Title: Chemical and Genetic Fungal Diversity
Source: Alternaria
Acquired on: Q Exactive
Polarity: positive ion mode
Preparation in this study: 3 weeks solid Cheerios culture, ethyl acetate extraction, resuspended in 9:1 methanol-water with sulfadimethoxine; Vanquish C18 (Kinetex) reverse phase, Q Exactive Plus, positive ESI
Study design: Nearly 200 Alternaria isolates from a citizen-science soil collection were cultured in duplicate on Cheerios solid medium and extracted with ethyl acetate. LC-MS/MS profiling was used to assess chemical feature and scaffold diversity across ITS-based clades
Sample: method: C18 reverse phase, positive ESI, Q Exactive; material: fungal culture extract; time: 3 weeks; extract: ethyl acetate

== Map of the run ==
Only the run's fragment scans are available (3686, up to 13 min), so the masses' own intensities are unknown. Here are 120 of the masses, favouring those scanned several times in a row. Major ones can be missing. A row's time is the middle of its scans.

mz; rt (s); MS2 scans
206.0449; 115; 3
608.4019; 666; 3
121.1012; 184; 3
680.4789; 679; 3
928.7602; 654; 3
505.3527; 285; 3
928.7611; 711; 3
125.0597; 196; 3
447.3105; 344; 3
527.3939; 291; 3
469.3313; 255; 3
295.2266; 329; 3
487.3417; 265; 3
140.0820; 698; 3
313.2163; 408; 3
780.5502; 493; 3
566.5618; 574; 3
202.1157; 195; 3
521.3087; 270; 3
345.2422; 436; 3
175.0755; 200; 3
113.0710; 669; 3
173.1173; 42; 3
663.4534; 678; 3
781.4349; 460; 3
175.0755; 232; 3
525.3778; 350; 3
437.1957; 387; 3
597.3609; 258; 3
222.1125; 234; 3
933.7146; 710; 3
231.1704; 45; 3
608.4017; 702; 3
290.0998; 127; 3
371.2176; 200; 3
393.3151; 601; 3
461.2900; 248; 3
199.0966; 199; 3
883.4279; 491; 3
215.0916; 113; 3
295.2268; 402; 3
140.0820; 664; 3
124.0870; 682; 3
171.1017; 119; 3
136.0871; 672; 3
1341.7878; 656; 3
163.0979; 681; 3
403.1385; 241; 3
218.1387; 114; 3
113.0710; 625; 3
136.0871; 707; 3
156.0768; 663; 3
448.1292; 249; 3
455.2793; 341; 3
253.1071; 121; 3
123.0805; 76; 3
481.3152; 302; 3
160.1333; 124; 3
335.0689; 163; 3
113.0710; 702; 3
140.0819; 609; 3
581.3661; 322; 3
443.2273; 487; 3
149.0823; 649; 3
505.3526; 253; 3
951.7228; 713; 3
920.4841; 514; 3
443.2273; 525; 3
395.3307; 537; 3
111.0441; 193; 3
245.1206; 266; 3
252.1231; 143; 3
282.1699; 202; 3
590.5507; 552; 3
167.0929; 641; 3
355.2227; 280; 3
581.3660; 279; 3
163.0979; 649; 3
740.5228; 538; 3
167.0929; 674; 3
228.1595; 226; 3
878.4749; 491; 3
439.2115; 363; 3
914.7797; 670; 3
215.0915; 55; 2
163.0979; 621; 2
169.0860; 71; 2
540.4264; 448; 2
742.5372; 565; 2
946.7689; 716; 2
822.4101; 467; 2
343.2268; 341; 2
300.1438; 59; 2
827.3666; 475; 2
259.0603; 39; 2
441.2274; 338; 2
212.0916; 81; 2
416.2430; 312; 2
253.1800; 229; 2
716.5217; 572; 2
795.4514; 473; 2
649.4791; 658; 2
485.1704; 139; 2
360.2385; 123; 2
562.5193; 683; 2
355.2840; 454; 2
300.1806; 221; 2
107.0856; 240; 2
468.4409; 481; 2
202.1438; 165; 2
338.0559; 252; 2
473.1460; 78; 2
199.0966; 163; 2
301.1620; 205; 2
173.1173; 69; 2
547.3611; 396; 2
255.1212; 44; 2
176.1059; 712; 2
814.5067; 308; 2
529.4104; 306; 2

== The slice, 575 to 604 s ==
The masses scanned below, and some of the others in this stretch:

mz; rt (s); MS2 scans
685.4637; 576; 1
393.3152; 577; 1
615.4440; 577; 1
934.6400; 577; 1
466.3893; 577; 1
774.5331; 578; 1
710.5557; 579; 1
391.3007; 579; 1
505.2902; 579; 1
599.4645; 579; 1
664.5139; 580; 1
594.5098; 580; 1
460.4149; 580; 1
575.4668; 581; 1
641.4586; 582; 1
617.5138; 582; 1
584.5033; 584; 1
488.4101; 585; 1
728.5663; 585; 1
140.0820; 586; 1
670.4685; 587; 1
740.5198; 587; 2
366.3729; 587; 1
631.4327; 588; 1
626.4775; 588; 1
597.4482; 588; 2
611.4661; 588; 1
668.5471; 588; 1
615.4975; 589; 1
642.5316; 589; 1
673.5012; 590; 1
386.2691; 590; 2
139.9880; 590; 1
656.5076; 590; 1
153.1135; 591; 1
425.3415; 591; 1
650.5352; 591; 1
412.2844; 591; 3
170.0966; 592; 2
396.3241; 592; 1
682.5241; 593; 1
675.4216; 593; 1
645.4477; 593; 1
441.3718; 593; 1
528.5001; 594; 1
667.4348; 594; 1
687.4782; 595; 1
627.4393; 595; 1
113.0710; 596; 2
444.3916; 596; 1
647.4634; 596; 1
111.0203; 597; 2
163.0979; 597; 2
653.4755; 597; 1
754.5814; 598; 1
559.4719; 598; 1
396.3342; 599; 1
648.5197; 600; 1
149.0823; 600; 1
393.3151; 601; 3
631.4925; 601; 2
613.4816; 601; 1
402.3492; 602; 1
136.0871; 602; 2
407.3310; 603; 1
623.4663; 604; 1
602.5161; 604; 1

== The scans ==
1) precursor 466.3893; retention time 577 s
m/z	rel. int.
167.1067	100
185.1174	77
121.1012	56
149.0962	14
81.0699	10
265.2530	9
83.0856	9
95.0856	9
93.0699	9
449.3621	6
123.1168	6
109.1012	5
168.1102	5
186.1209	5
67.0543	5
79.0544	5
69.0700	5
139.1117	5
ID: The ion is C28H52NO4+. (p = 1.00).
Fragment ions: m/z 449.3621 C28H49O4+; m/z 265.2530 C18H33O+; m/z 185.1174 C10H17O3+; m/z 167.1067 C10H15O2+; m/z 149.0962 C10H13O+; m/z 139.1117 C9H15O+; m/z 123.1168 C9H15+; m/z 109.1012 C8H13+; m/z 95.0856 C7H11+; m/z 93.0699 C7H9+; m/z 83.0856 C6H11+; m/z 81.0699 C6H9+; m/z 79.0544 C6H7+; m/z 69.0700 C5H9+; m/z 67.0543 C5H7+

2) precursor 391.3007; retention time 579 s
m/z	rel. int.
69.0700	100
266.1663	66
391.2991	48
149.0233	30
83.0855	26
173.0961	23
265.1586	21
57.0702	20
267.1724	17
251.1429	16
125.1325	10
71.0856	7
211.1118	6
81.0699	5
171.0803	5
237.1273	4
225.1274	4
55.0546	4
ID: Fragments with one fitting formula: 125.1325 C9H17+, 83.0855 C6H11+, 81.0699 C6H9+, 71.0856 C5H11+, 69.0700 C5H9+, 57.0702 C4H9+. Candidate ion formulas, none certain: C28H39O+ 0.35.

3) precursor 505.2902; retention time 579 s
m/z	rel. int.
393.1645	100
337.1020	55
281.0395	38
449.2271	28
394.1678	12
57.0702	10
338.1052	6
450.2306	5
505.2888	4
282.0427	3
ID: Tentative composition C29H46O3PS+. (p = 0.73).
Fragment ions: m/z 505.2888 C29H46O3PS+ (precursor); m/z 449.2271 C25H38O3PS+; m/z 393.1645 C21H30O3PS+; m/z 337.1020 C17H22O3PS+; m/z 281.0395 C13H14O3PS+; m/z 57.0702 C4H9+
Candidates for C29H45O3PS [M+H]+, with the chance of each: CSP(=O)(Oc1ccc(C(C)(C)C)cc1C(C)(C)C)Oc1ccc(C(C)(C)C)cc1C(C)(C)C (in silico) (0.16); something else (0.84)

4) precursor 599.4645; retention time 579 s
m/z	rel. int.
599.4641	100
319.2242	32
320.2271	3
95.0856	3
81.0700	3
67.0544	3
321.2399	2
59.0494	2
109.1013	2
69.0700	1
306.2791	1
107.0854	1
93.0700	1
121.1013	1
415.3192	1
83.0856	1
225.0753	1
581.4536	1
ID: Tentative composition C36H64NaO5+.
Fragment ions: m/z 599.4641 C36H64NaO5+ (precursor); m/z 321.2399 C18H34NaO3+; m/z 319.2242 C18H32NaO3+; m/z 109.1013 C8H13+; m/z 95.0856 C7H11+; m/z 81.0700 C6H9+; m/z 69.0700 C5H9+; m/z 67.0544 C5H7+; m/z 59.0494 C3H7O+

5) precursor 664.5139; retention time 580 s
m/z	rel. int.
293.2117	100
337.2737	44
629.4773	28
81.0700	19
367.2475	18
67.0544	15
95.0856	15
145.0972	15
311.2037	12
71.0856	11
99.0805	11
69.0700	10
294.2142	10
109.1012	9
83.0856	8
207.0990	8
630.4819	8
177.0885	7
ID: C39H70NO7+; most likely C39H66O7 as [M+NH4]+. No structure assigned. This scan alone may not settle the call. (p = 0.75).
Fragment ions: m/z 629.4773 C39H65O6+; m/z 367.2475 C21H35O5+; m/z 337.2737 C21H37O3+; m/z 293.2117 C18H29O3+; m/z 109.1012 C8H13+; m/z 99.0805 C6H11O+; m/z 95.0856 C7H11+; m/z 83.0856 C6H11+; m/z 81.0700 C6H9+; m/z 71.0856 C5H11+; m/z 69.0700 C5H9+; m/z 67.0544 C5H7+

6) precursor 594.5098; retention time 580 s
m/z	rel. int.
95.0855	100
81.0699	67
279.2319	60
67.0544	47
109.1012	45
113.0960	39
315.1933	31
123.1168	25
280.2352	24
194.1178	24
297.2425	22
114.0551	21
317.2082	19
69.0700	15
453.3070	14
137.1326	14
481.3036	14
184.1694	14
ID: Tentative composition C36H68NO5+. (p = 0.52).
Fragment ions: m/z 297.2425 C18H33O3+; m/z 279.2319 C18H31O2+; m/z 194.1178 C11H16NO2+; m/z 184.1694 C11H22NO+; m/z 137.1326 C10H17+; m/z 123.1168 C9H15+; m/z 113.0960 C7H13O+; m/z 109.1012 C8H13+; m/z 95.0855 C7H11+; m/z 81.0699 C6H9+; m/z 69.0700 C5H9+; m/z 67.0544 C5H7+

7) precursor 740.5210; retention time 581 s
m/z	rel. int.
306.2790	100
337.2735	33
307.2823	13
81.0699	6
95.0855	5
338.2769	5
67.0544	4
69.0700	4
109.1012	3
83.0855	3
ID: C41H75NO8P+; most likely C41H74NO8P as [M+H]+. No structure assigned. (p = 0.96).
Fragment ions: m/z 337.2735 C21H37O3+; m/z 306.2790 C20H36NO+; m/z 95.0855 C7H11+; m/z 81.0699 C6H9+

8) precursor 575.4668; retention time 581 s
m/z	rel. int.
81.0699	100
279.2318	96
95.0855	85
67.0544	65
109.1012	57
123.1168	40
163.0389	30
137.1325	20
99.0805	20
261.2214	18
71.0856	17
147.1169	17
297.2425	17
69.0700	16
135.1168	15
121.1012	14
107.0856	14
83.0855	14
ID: Tentative composition C36H63O5+. This scan alone may not settle the call. (p = 0.86).
Fragment ions: m/z 297.2425 C18H33O3+; m/z 279.2318 C18H31O2+; m/z 261.2214 C18H29O+; m/z 163.0389 C9H7O3+; m/z 147.1169 C11H15+; m/z 137.1325 C10H17+; m/z 135.1168 C10H15+; m/z 123.1168 C9H15+; m/z 109.1012 C8H13+; m/z 107.0856 C8H11+; m/z 99.0805 C6H11O+; m/z 95.0855 C7H11+; m/z 83.0855 C6H11+; m/z 81.0699 C6H9+; m/z 71.0856 C5H11+; m/z 69.0700 C5H9+; m/z 67.0544 C5H7+

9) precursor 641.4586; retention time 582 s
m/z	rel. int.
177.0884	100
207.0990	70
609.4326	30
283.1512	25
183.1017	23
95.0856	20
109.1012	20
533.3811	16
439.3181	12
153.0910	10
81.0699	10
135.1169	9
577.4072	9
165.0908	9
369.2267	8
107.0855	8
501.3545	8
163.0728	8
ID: Precursor loses CH4O to 609.4326. Fragments with one fitting formula: 153.0910 C9H13O2+, 135.1169 C10H15+, 109.1012 C8H13+, 107.0855 C8H11+, 95.0856 C7H11+, 81.0699 C6H9+.

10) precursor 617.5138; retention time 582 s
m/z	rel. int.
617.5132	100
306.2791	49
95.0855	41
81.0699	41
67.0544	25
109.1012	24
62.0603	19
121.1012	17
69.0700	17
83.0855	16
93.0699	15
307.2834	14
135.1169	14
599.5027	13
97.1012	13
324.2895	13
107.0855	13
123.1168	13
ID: Tentative composition C39H69O5+. (p = 0.70).
Fragment ions: m/z 617.5132 C39H69O5+ (precursor); m/z 599.5027 C39H67O4+; m/z 135.1169 C10H15+; m/z 123.1168 C9H15+; m/z 109.1012 C8H13+; m/z 107.0855 C8H11+; m/z 97.1012 C7H13+; m/z 95.0855 C7H11+; m/z 93.0699 C7H9+; m/z 83.0855 C6H11+; m/z 81.0699 C6H9+; m/z 69.0700 C5H9+; m/z 67.0544 C5H7+

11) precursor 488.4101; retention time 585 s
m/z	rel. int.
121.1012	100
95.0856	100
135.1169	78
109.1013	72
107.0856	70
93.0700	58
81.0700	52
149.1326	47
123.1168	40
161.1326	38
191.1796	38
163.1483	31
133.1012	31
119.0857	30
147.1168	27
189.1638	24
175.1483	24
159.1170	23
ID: C31H54NO3+; most likely C31H50O3 as [M+NH4]+. No structure assigned. (p = 0.87). Class: Prenol lipids.
Fragment ions: m/z 191.1796 C14H23+; m/z 189.1638 C14H21+; m/z 175.1483 C13H19+; m/z 163.1483 C12H19+; m/z 161.1326 C12H17+; m/z 159.1170 C12H15+; m/z 149.1326 C11H17+; m/z 147.1168 C11H15+; m/z 135.1169 C10H15+; m/z 133.1012 C10H13+; m/z 123.1168 C9H15+; m/z 119.0857 C9H11+; m/z 109.1013 C8H13+; m/z 107.0856 C8H11+; m/z 95.0856 C7H11+; m/z 93.0700 C7H9+; m/z 81.0700 C6H9+

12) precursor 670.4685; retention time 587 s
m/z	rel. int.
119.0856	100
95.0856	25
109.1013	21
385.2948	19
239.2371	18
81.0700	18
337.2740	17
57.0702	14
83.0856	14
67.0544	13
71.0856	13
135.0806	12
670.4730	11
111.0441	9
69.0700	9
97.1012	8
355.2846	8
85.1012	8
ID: C40H64NO7+; most likely C40H60O7 as [M+NH4]+. No structure assigned. (p = 0.77).
Fragment ions: m/z 670.4730 C40H64NO7+ (precursor); m/z 385.2948 C22H41O5+; m/z 355.2846 C21H39O4+; m/z 337.2740 C21H37O3+; m/z 239.2371 C16H31O+; m/z 135.0806 C9H11O+; m/z 119.0856 C9H11+; m/z 111.0441 C6H7O2+; m/z 109.1013 C8H13+; m/z 97.1012 C7H13+; m/z 95.0856 C7H11+; m/z 85.1012 C6H13+; m/z 83.0856 C6H11+; m/z 81.0700 C6H9+; m/z 71.0856 C5H11+; m/z 69.0700 C5H9+; m/z 67.0544 C5H7+; m/z 57.0702 C4H9+

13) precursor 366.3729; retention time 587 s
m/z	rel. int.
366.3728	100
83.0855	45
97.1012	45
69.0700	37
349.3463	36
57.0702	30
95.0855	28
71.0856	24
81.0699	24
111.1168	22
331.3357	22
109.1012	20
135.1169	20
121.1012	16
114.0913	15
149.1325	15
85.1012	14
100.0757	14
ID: C24H48NO+; most likely C24H47NO as [M+H]+. No structure assigned. (p = 0.95). Class: Fatty Acyls.
Fragment ions: m/z 366.3728 C24H48NO+ (precursor); m/z 349.3463 C24H45O+; m/z 331.3357 C24H43+; m/z 149.1325 C11H17+; m/z 135.1169 C10H15+; m/z 114.0913 C6H12NO+; m/z 111.1168 C8H15+; m/z 109.1012 C8H13+; m/z 100.0757 C5H10NO+; m/z 97.1012 C7H13+; m/z 95.0855 C7H11+; m/z 85.1012 C6H13+; m/z 83.0855 C6H11+; m/z 81.0699 C6H9+; m/z 71.0856 C5H11+; m/z 69.0700 C5H9+; m/z 57.0702 C4H9+

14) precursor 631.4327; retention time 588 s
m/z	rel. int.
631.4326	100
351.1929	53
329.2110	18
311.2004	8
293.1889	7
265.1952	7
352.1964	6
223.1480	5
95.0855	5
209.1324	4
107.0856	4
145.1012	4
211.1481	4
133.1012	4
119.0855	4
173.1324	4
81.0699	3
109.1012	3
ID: C39H60NaO5+; most likely C39H60O5 as [M+Na]+. No structure assigned. Another ion of the same compound would help confirm this. (p = 0.74).
Fragment ions: m/z 631.4326 C39H60NaO5+ (precursor); m/z 351.1929 C21H28NaO3+; m/z 329.2110 C21H29O3+; m/z 311.2004 C21H27O2+; m/z 265.1952 C20H25+; m/z 223.1480 C17H19+; m/z 211.1481 C16H19+; m/z 209.1324 C16H17+; m/z 173.1324 C13H17+; m/z 145.1012 C11H13+; m/z 133.1012 C10H13+; m/z 119.0855 C9H11+; m/z 109.1012 C8H13+; m/z 107.0856 C8H11+; m/z 95.0855 C7H11+; m/z 81.0699 C6H9+

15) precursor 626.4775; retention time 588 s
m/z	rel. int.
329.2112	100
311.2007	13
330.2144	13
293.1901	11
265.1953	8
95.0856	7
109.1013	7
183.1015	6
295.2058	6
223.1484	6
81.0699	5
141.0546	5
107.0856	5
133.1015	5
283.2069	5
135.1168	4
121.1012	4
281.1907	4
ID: Elutes with scan 14, and together they fit one molecule, C39H60O5, as [M+Na]+ there and [M+NH4]+ here. So this ion is probably C39H64NO5+.
Fragment ions: m/z 329.2112 C21H29O3+; m/z 311.2007 C21H27O2+; m/z 295.2058 C21H27O+; m/z 293.1901 C21H25O+; m/z 281.1907 C20H25O+; m/z 265.1953 C20H25+; m/z 223.1484 C17H19+; m/z 183.1015 C10H15O3+; m/z 141.0546 C7H9O3+; m/z 135.1168 C10H15+; m/z 133.1015 C10H13+; m/z 109.1013 C8H13+; m/z 107.0856 C8H11+; m/z 95.0856 C7H11+; m/z 81.0699 C6H9+

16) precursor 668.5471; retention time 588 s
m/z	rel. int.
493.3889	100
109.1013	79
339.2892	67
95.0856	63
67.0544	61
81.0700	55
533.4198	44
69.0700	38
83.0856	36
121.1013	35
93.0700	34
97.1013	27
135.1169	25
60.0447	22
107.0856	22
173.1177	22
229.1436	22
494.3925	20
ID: Tentative composition C39H74NO7+. (p = 0.85).
Fragment ions: m/z 493.3889 C30H53O5+; m/z 339.2892 C21H39O3+; m/z 229.1436 C12H21O4+; m/z 173.1177 C9H17O3+; m/z 135.1169 C10H15+; m/z 109.1013 C8H13+; m/z 107.0856 C8H11+; m/z 97.1013 C7H13+; m/z 95.0856 C7H11+; m/z 93.0700 C7H9+; m/z 83.0856 C6H11+; m/z 81.0700 C6H9+; m/z 69.0700 C5H9+; m/z 67.0544 C5H7+

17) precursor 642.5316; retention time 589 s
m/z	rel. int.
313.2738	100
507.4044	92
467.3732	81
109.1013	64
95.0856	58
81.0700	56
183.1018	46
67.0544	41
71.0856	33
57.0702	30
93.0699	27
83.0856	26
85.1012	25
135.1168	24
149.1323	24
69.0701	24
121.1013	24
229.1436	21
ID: Tentative composition C37H72NO7+. (p = 0.69).
Fragment ions: m/z 467.3732 C28H51O5+; m/z 313.2738 C19H37O3+; m/z 229.1436 C12H21O4+; m/z 183.1018 C10H15O3+; m/z 149.1323 C11H17+; m/z 135.1168 C10H15+; m/z 109.1013 C8H13+; m/z 95.0856 C7H11+; m/z 93.0699 C7H9+; m/z 85.1012 C6H13+; m/z 83.0856 C6H11+; m/z 81.0700 C6H9+; m/z 71.0856 C5H11+; m/z 69.0701 C5H9+; m/z 67.0544 C5H7+; m/z 57.0702 C4H9+

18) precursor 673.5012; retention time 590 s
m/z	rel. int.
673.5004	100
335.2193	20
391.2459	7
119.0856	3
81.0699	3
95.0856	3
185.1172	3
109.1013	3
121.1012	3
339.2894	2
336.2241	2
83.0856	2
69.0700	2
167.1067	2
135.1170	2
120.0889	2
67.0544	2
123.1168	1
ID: Tentative composition C39H70NaO7+.
Fragment ions: m/z 673.5004 C39H70NaO7+ (precursor); m/z 391.2459 C21H36NaO5+; m/z 339.2894 C21H39O3+; m/z 335.2193 C18H32NaO4+; m/z 185.1172 C10H17O3+; m/z 167.1067 C10H15O2+; m/z 135.1170 C10H15+; m/z 123.1168 C9H15+; m/z 119.0856 C9H11+; m/z 109.1013 C8H13+; m/z 95.0856 C7H11+; m/z 83.0856 C6H11+; m/z 81.0699 C6H9+; m/z 69.0700 C5H9+; m/z 67.0544 C5H7+

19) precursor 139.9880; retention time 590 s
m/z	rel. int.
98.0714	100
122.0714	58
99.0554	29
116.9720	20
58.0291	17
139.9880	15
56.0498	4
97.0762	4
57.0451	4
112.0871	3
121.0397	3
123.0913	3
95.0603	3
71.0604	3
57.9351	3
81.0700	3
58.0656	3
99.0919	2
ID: No annotation.

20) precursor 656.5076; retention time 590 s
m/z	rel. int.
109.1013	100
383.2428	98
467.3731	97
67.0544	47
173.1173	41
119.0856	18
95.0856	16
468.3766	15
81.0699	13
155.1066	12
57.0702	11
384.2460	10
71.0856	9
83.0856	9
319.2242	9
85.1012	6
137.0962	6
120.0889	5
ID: Tentative composition C37H70NO8+.
Fragment ions: m/z 467.3731 C28H51O5+; m/z 383.2428 C21H35O6+; m/z 173.1173 C9H17O3+; m/z 155.1066 C9H15O2+; m/z 137.0962 C9H13O+; m/z 119.0856 C9H11+; m/z 109.1013 C8H13+; m/z 95.0856 C7H11+; m/z 85.1012 C6H13+; m/z 83.0856 C6H11+; m/z 81.0699 C6H9+; m/z 71.0856 C5H11+; m/z 67.0544 C5H7+; m/z 57.0702 C4H9+

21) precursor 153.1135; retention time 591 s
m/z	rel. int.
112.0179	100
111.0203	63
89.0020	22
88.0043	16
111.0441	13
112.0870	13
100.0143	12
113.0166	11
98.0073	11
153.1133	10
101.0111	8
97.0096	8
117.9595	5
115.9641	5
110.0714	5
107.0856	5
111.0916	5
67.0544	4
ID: The ion is C7H13N4+. This scan alone may not settle the call. Some main peaks are unassigned, so the spectrum may be mixed.

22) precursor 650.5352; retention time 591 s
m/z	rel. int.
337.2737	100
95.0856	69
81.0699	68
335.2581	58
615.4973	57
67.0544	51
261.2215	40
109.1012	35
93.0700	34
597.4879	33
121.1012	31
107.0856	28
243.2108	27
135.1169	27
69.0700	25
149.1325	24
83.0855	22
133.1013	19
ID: Tentative composition C39H72NO6+.
Fragment ions: m/z 615.4973 C39H67O5+; m/z 597.4879 C39H65O4+; m/z 337.2737 C21H37O3+; m/z 335.2581 C21H35O3+; m/z 261.2215 C18H29O+; m/z 243.2108 C18H27+; m/z 149.1325 C11H17+; m/z 135.1169 C10H15+; m/z 133.1013 C10H13+; m/z 109.1012 C8H13+; m/z 107.0856 C8H11+; m/z 95.0856 C7H11+; m/z 93.0700 C7H9+; m/z 83.0855 C6H11+; m/z 81.0699 C6H9+; m/z 69.0700 C5H9+; m/z 67.0544 C5H7+

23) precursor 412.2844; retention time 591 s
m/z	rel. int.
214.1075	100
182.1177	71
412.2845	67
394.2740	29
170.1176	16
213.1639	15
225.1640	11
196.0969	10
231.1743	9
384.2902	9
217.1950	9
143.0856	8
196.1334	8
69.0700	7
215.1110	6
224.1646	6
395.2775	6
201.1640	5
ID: The ion is C26H38NO3+. (p = 0.99).
Fragment ions: m/z 412.2845 C26H38NO3+ (precursor); m/z 394.2740 C26H36NO2+; m/z 384.2902 C25H38NO2+; m/z 231.1743 C16H23O+; m/z 225.1640 C17H21+; m/z 224.1646 C13H22NO2+; m/z 217.1950 C16H25+; m/z 213.1639 C16H21+; m/z 201.1640 C15H21+; m/z 196.1334 C11H18NO2+; m/z 196.0969 C10H14NO3+; m/z 182.1177 C10H16NO2+; m/z 170.1176 C9H16NO2+; m/z 143.0856 C11H11+; m/z 69.0700 C5H9+

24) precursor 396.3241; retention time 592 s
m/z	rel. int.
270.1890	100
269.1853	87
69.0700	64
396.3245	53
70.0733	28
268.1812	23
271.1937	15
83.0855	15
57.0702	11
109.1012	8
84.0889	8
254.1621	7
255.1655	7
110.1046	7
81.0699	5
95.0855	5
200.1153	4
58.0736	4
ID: Fragments with one fitting formula: 109.1012 C8H13+, 83.0855 C6H11+, 81.0699 C6H9+, 69.0700 C5H9+, 57.0702 C4H9+.

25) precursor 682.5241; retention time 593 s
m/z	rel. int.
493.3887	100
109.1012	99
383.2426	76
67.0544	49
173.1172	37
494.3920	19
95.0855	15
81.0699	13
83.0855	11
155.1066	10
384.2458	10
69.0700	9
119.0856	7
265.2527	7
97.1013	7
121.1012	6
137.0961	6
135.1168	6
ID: Tentative composition C39H72NO8+.
Fragment ions: m/z 493.3887 C30H53O5+; m/z 383.2426 C21H35O6+; m/z 265.2527 C18H33O+; m/z 173.1172 C9H17O3+; m/z 155.1066 C9H15O2+; m/z 137.0961 C9H13O+; m/z 135.1168 C10H15+; m/z 119.0856 C9H11+; m/z 109.1012 C8H13+; m/z 97.1013 C7H13+; m/z 95.0855 C7H11+; m/z 83.0855 C6H11+; m/z 81.0699 C6H9+; m/z 69.0700 C5H9+; m/z 67.0544 C5H7+

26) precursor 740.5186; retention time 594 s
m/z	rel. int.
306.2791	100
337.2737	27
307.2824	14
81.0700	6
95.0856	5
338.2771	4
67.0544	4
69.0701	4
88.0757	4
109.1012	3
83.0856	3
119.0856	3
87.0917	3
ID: Probably PE 34:1, C39H76NO8P, as [M+Na]+. Another ion of the same compound would help confirm this. (p = 0.71).
Fragment ions: m/z 337.2737 C21H37O3+; m/z 306.2791 C20H36NO+; m/z 95.0856 C7H11+; m/z 81.0700 C6H9+; m/z 69.0701 C5H9+; m/z 67.0544 C5H7+

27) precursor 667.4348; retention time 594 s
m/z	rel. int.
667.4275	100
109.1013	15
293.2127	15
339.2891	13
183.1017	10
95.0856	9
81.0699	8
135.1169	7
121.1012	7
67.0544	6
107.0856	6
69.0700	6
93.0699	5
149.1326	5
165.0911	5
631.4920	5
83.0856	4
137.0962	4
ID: Fragments with one fitting formula: 165.0911 C10H13O2+, 149.1326 C11H17+, 137.0962 C9H13O+, 135.1169 C10H15+, 109.1013 C8H13+, 107.0856 C8H11+, 95.0856 C7H11+, 93.0699 C7H9+, 83.0856 C6H11+, 81.0699 C6H9+, 69.0700 C5H9+, 67.0544 C5H7+.

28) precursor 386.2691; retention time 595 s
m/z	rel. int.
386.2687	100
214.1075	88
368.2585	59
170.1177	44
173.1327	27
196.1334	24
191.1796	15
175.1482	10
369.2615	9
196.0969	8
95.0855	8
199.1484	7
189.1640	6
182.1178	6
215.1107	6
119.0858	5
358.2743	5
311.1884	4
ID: C24H36NO3+; most likely C24H35NO3 as [M+H]+. No structure assigned. (p = 0.92).
Fragment ions: m/z 386.2687 C24H36NO3+ (precursor); m/z 368.2585 C24H34NO2+; m/z 358.2743 C23H36NO2+; m/z 199.1484 C15H19+; m/z 196.1334 C11H18NO2+; m/z 196.0969 C10H14NO3+; m/z 191.1796 C14H23+; m/z 189.1640 C14H21+; m/z 182.1178 C10H16NO2+; m/z 175.1482 C13H19+; m/z 173.1327 C13H17+; m/z 170.1177 C9H16NO2+; m/z 119.0858 C9H11+; m/z 95.0855 C7H11+

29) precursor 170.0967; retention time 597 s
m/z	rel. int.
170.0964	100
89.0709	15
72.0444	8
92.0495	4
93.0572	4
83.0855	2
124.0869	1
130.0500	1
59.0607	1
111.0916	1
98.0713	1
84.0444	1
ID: The ion is C12H12N+.

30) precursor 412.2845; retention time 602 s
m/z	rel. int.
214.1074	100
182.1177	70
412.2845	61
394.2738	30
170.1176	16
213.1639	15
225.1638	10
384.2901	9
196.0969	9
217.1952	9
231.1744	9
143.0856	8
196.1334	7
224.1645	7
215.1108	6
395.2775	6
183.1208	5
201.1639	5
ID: The ion is C26H38NO3+. (p = 0.99).
Fragment ions: m/z 412.2845 C26H38NO3+ (precursor); m/z 394.2738 C26H36NO2+; m/z 384.2901 C25H38NO2+; m/z 231.1744 C16H23O+; m/z 225.1638 C17H21+; m/z 224.1645 C13H22NO2+; m/z 217.1952 C16H25+; m/z 213.1639 C16H21+; m/z 201.1639 C15H21+; m/z 196.1334 C11H18NO2+; m/z 196.0969 C10H14NO3+; m/z 182.1177 C10H16NO2+; m/z 170.1176 C9H16NO2+; m/z 143.0856 C11H11+

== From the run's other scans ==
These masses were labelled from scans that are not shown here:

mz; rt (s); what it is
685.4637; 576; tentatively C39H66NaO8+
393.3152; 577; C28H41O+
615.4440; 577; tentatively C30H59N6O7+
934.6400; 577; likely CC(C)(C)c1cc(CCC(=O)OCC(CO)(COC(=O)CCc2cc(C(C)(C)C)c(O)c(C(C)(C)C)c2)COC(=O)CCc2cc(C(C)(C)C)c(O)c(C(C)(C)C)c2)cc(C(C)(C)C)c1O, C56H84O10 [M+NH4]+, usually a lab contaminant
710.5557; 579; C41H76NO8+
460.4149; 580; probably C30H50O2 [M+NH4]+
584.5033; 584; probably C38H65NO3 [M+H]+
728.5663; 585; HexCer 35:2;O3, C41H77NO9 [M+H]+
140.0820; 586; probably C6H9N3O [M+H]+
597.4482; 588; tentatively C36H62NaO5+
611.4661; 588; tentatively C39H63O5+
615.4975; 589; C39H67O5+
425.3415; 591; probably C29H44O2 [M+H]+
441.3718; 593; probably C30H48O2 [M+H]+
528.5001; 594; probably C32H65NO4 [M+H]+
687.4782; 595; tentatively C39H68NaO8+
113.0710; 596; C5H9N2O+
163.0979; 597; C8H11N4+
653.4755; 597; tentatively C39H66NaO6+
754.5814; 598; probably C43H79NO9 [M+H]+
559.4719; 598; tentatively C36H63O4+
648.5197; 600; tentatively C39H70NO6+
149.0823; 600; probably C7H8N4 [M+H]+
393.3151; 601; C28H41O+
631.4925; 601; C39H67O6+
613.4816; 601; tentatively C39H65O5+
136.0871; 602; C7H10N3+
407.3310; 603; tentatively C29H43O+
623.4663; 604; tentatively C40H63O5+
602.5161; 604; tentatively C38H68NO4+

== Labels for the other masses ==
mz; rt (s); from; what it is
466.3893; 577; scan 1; C28H52NO4+
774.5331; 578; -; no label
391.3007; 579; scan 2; no label
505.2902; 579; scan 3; tentatively C29H46O3PS+
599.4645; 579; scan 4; tentatively C36H64NaO5+
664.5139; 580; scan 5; probably C39H66O7 [M+NH4]+
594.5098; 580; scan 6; tentatively C36H68NO5+
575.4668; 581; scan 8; tentatively C36H63O5+
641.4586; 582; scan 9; no label
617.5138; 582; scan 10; tentatively C39H69O5+
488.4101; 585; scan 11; probably C31H50O3 [M+NH4]+
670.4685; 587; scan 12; probably C40H60O7 [M+NH4]+
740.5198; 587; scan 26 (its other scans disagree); likely PE 34:1, C39H76NO8P [M+Na]+
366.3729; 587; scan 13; probably C24H47NO [M+H]+
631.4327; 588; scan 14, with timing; probably [M+Na]+ of the molecule that gives 626.4775 (C39H60O5)
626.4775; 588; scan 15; probably C39H60O5 [M+NH4]+
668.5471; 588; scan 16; tentatively C39H74NO7+
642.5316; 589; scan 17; tentatively C37H72NO7+
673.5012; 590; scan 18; tentatively C39H70NaO7+
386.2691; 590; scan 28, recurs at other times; probably C24H35NO3 [M+H]+ (perhaps background, or a peak's tail)
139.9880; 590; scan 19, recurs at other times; no label (perhaps background, or a peak's tail)
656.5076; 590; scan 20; tentatively C37H70NO8+
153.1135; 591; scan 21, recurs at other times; probably C7H13N4+ (the spectrum may be mixed) (perhaps background, or a peak's tail)
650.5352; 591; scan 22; tentatively C39H72NO6+
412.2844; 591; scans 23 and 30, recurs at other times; C26H38NO3+ (perhaps background, or a peak's tail)
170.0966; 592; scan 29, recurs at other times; probably C12H12N+ (perhaps background, or a peak's tail)
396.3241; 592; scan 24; no label
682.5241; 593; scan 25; tentatively C39H72NO8+
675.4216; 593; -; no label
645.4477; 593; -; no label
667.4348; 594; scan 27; no label
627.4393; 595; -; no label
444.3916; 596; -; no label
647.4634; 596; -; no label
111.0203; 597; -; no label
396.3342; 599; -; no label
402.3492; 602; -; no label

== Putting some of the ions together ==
- At 588 s, 2 masses probably come from one molecule, C39H60O5: 626.4775 [M+NH4]+ and 631.4327 [M+Na]+.